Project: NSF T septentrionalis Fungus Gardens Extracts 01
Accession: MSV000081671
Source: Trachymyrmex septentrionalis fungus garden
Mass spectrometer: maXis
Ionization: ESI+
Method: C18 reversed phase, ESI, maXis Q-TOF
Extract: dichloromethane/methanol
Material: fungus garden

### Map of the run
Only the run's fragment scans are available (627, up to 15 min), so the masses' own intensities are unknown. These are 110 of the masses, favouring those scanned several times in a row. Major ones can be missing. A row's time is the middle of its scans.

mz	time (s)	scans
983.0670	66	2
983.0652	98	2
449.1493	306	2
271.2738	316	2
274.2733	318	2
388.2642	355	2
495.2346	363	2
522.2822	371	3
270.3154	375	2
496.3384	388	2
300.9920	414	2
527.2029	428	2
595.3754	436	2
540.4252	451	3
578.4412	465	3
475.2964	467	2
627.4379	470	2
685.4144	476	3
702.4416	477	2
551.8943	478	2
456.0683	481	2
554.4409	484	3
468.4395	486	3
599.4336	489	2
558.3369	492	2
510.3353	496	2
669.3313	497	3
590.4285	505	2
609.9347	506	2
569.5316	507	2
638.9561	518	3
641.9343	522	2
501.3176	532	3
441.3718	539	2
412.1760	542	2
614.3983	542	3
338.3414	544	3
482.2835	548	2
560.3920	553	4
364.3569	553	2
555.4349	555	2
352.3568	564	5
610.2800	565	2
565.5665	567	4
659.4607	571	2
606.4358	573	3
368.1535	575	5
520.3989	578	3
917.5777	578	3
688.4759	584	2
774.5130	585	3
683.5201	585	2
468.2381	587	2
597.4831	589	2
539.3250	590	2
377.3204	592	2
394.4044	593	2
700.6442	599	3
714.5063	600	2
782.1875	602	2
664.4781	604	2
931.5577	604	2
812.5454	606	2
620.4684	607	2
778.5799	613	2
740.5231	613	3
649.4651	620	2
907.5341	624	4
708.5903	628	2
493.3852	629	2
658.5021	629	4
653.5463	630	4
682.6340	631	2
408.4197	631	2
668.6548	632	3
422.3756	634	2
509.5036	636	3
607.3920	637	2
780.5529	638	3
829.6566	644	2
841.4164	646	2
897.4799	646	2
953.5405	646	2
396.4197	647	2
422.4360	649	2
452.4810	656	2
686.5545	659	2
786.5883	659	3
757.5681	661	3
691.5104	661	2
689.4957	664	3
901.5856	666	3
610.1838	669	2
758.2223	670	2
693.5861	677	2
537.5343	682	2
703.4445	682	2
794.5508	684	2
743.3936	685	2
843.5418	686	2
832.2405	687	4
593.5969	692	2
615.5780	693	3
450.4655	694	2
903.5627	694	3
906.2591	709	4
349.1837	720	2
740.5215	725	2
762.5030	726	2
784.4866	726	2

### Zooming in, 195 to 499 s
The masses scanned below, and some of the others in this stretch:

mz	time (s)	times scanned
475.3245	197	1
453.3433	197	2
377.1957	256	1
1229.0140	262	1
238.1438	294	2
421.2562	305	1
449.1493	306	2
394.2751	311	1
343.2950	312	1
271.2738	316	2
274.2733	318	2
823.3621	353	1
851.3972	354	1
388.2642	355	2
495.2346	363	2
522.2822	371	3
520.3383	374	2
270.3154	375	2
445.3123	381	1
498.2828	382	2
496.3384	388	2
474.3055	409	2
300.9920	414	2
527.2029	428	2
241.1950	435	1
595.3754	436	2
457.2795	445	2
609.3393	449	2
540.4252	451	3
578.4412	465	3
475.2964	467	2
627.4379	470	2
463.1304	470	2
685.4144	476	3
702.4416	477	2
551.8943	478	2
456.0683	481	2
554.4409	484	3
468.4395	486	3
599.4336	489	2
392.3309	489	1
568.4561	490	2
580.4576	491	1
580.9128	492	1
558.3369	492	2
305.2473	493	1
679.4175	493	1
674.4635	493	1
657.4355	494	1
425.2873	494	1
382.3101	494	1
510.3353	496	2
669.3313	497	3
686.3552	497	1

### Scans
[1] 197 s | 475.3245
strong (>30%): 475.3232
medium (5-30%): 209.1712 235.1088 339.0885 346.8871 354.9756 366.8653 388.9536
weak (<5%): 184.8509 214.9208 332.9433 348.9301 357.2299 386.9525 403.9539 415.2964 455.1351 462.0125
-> The ion is C24H44N4NaO4+. This ion alone may not settle the call.

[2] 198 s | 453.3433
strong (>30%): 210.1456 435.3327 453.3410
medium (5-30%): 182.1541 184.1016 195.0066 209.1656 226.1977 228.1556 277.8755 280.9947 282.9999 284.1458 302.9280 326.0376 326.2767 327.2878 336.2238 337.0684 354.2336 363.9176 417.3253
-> The ion is C24H45N4O4+. This scan alone may not settle the call.

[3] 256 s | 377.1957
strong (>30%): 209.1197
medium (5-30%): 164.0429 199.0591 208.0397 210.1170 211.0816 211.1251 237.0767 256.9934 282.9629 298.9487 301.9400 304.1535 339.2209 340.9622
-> Best ion formula, uncertain: C21H29O6+. This scan alone may not settle the call. Much of the strong signal is not assigned to this ion.

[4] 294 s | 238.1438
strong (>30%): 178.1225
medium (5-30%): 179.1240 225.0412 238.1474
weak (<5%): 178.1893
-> Likely formula C13H19NO3 ([M+H]+, ion C13H20NO3+). This scan alone may not settle the call.
Annotated peaks: 178.1225 C11H16NO+

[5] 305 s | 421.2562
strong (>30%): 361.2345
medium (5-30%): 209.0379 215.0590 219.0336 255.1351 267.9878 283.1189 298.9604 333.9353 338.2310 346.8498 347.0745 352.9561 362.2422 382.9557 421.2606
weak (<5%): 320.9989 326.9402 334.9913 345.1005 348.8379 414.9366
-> The ion is C22H38NaO6+. This scan alone may not settle the call.
Annotated peaks: 361.2345 C20H34NaO4+; 421.2606 C22H38NaO6+ (precursor)

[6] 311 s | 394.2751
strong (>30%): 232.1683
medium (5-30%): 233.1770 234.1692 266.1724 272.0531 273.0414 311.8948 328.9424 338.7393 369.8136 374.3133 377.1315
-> Formula candidates: C26H36NO2+ 0.15.

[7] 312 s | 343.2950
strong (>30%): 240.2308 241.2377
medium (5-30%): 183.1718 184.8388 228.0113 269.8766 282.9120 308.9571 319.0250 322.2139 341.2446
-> The ion is C19H39N2O3+. This scan alone may not settle the call.
Annotated peaks: 240.2308 C15H30NO+

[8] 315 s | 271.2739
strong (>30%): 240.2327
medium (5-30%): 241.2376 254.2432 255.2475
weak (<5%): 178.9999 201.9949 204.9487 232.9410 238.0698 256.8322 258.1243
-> Likely formula C16H34N2O ([M+H]+, ion C16H35N2O+). This scan alone may not settle the call.
Annotated peaks: 240.2327 C15H30NO+
Possible structures for C16H34N2O [M+H]+ (probability): N-[3-(methylamino)propyl]dodecanamide, CCCCCCCCCCCC(=O)NCCCNC 0.27; N-(3-aminopropyl)-N-methyldodecanamide, CCCCCCCCCCCC(=O)N(C)CCCN 0.06; none of these 0.67

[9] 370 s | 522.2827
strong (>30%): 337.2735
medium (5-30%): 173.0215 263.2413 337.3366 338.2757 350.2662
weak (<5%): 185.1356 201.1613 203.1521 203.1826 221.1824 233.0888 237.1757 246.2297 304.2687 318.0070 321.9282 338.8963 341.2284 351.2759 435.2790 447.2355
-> The ion is C24H45NO9P+. Class: Glycerophospholipids.
Annotated peaks: 173.0215 C3H10O6P+; 337.2735 C21H37O3+

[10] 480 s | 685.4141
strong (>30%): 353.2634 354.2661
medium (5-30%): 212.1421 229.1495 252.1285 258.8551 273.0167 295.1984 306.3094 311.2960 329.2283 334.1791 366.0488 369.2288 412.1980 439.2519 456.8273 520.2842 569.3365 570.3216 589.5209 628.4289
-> Best ion formula, uncertain: C36H61O12+. This scan alone may not settle the call. Much of the strong signal is not assigned to this ion.

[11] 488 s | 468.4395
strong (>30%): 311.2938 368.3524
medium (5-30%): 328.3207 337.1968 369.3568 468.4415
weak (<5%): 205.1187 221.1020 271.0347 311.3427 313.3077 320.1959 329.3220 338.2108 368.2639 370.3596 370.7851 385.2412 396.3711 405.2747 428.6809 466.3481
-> Tentatively CCCCCCCCCCCCCCCCCC(=O)OCCN1C(C)(C)CC(O)CC1(C)C or a related isomer (C29H57NO3, [M+H]+). Class: Fatty Acyls. This scan alone may not settle the call.
Annotated peaks: 311.2938 C20H39O2+; 328.3207 C20H42NO2+; 368.3524 C23H46NO2+; 468.4415 C29H58NO3+ (precursor)

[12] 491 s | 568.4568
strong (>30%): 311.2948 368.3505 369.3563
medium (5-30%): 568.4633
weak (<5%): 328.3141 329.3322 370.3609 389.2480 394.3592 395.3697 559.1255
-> Best ion formula, uncertain: C33H62NO6+. This scan alone may not settle the call.
Annotated peaks: 311.2948 C20H39O2+; 368.3505 C23H46NO2+; 568.4633 C33H62NO6+ (precursor)

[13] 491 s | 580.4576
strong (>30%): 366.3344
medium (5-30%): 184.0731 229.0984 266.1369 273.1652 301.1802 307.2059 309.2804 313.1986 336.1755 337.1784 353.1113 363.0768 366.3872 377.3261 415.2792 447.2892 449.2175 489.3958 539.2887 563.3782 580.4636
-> Best ion formula, uncertain: C34H62NO6+.

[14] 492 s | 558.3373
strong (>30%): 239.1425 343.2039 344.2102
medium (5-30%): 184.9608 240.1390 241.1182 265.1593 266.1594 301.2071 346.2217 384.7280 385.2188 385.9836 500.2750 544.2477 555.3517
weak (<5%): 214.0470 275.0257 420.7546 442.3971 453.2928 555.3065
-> Best ion formula, uncertain: C39H44NO2+.
Annotated peaks: 239.1425 C17H19O+; 240.1390 C16H18NO+; 265.1593 C19H21O+; 343.2039 C25H27O+

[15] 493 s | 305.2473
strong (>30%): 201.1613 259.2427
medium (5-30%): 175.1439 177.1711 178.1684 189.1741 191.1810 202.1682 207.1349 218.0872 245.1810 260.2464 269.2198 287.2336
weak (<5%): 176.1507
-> Best ion formula, uncertain: C20H33O2+. Much of the strong signal is not assigned to this ion.

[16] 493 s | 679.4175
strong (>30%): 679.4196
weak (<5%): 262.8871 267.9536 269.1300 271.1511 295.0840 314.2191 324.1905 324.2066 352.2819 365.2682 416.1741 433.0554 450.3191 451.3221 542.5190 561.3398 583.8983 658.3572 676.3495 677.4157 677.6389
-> The ion is C39H60NaO8+. This ion alone may not settle the call.

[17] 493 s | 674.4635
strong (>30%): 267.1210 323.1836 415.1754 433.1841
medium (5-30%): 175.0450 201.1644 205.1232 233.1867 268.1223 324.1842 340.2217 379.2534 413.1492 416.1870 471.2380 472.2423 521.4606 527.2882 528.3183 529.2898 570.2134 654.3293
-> Best ion formula, uncertain: C39H64NO8+. This scan alone may not settle the call.

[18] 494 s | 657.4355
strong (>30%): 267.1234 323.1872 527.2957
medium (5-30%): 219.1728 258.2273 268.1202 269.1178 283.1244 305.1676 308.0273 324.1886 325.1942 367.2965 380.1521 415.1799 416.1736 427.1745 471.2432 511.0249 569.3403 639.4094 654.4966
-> Best ion formula, uncertain: C39H61O8+. This scan alone may not settle the call.

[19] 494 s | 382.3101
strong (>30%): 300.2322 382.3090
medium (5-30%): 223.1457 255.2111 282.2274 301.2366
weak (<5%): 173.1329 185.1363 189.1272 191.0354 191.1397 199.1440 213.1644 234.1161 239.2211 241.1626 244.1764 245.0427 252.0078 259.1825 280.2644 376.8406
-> Best ion formula, uncertain: C26H40NO+. This scan alone may not settle the call.
Annotated peaks: 173.1329 C13H17+; 189.1272 C13H17O+; 213.1644 C16H21+; 255.2111 C19H27+; 280.2644 C18H34NO+; 300.2322 C20H30NO+; 382.3090 C26H40NO+ (precursor)
Possible structures for C26H39NO [M+H]+ (probability): C=C1CC23CCC4C(C)(C(=O)NC5CCCCC5)CCCC4(C)C2=CCC1C3 0.12; none of these 0.88

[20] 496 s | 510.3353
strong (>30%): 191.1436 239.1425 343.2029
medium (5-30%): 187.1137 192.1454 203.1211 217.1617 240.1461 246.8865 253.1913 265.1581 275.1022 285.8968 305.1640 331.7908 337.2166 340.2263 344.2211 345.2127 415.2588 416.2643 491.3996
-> Likely formula C35H40O2 ([M+NH4]+, ion C35H44NO2+). This scan alone may not settle the call.
Annotated peaks: 191.1436 C13H19O+; 239.1425 C17H19O+; 265.1581 C19H21O+; 337.2166 C23H29O2+; 340.2263 C22H30NO2+

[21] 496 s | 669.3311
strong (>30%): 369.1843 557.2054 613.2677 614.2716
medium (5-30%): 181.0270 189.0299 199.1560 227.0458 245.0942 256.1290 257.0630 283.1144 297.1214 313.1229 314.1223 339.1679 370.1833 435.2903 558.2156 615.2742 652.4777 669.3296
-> Best ion formula, uncertain: C34H55O9P2+. This ion alone may not settle the call.
Annotated peaks: 227.0458 C10H12O4P+; 245.0942 C11H18O4P+; 313.1229 C22H17O2+; 370.1833 C19H32O3P2+•; 435.2903 C29H39O3+; 557.2054 C26H39O9P2+; 558.2156 C26H40O9P2+•; 613.2677 C30H47O9P2+; 669.3296 C34H55O9P2+ (precursor)

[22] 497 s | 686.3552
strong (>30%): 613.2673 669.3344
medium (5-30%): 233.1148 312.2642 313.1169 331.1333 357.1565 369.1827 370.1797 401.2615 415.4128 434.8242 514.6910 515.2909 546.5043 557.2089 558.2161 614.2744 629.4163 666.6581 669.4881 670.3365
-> Likely formula C34H54O9P2 ([M+NH4]+, ion C34H58NO9P2+). This scan alone may not settle the call.
Annotated peaks: 331.1333 C22H19O3+; 370.1797 C25H24NO2+; 558.2161 C26H40O9P2+•; 613.2673 C30H47O9P2+; 614.2744 C30H48O9P2+•

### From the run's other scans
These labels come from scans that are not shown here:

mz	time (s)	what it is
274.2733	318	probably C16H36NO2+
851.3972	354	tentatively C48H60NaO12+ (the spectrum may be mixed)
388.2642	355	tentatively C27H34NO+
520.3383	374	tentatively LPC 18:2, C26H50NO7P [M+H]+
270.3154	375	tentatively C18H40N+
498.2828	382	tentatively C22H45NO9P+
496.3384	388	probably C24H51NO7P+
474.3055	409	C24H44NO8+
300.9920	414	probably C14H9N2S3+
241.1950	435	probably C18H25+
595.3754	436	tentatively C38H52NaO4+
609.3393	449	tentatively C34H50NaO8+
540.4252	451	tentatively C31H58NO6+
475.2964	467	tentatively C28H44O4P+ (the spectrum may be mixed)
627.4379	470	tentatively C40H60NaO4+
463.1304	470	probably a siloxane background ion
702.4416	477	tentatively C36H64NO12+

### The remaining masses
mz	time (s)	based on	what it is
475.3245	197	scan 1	probably C24H44N4NaO4+
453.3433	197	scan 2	probably C24H45N4O4+
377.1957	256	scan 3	tentatively C21H29O6+ (the spectrum may be mixed)
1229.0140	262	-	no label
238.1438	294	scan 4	probably C13H19NO3 [M+H]+
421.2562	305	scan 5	probably C22H38NaO6+
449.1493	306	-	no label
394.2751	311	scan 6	no label
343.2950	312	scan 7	probably C19H39N2O3+
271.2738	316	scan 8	probably C16H34N2O [M+H]+
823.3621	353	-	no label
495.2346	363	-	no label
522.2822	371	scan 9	C24H45NO9P+
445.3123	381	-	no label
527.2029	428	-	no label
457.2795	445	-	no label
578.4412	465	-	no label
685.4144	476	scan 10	tentatively C36H61O12+ (the spectrum may be mixed)
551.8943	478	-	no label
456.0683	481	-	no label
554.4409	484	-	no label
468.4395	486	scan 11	tentatively CCCCCCCCCCCCCCCCCC(=O)OCCN1C(C)(C)CC(O)CC1(C)C or an isomer, C29H57NO3 [M+H]+, usually a lab contaminant
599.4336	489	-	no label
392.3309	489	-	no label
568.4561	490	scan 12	tentatively C33H62NO6+
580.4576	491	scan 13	tentatively C34H62NO6+
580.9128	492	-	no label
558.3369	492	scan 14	tentatively C39H44NO2+
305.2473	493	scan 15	tentatively C20H33O2+ (the spectrum may be mixed)
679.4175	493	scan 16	probably C39H60NaO8+
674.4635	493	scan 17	tentatively C39H64NO8+
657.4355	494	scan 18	tentatively C39H61O8+
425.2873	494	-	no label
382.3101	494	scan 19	tentatively C26H40NO+
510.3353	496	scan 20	probably C35H40O2 [M+NH4]+
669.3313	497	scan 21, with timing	probably [M+H]+ of the molecule that gives 686.3552 (C34H54O9P2)
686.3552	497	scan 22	probably C34H54O9P2 [M+NH4]+

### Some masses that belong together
- At 497 s, 2 masses probably come from one molecule, C34H54O9P2: 686.3552 [M+NH4]+ and 669.3313 [M+H]+.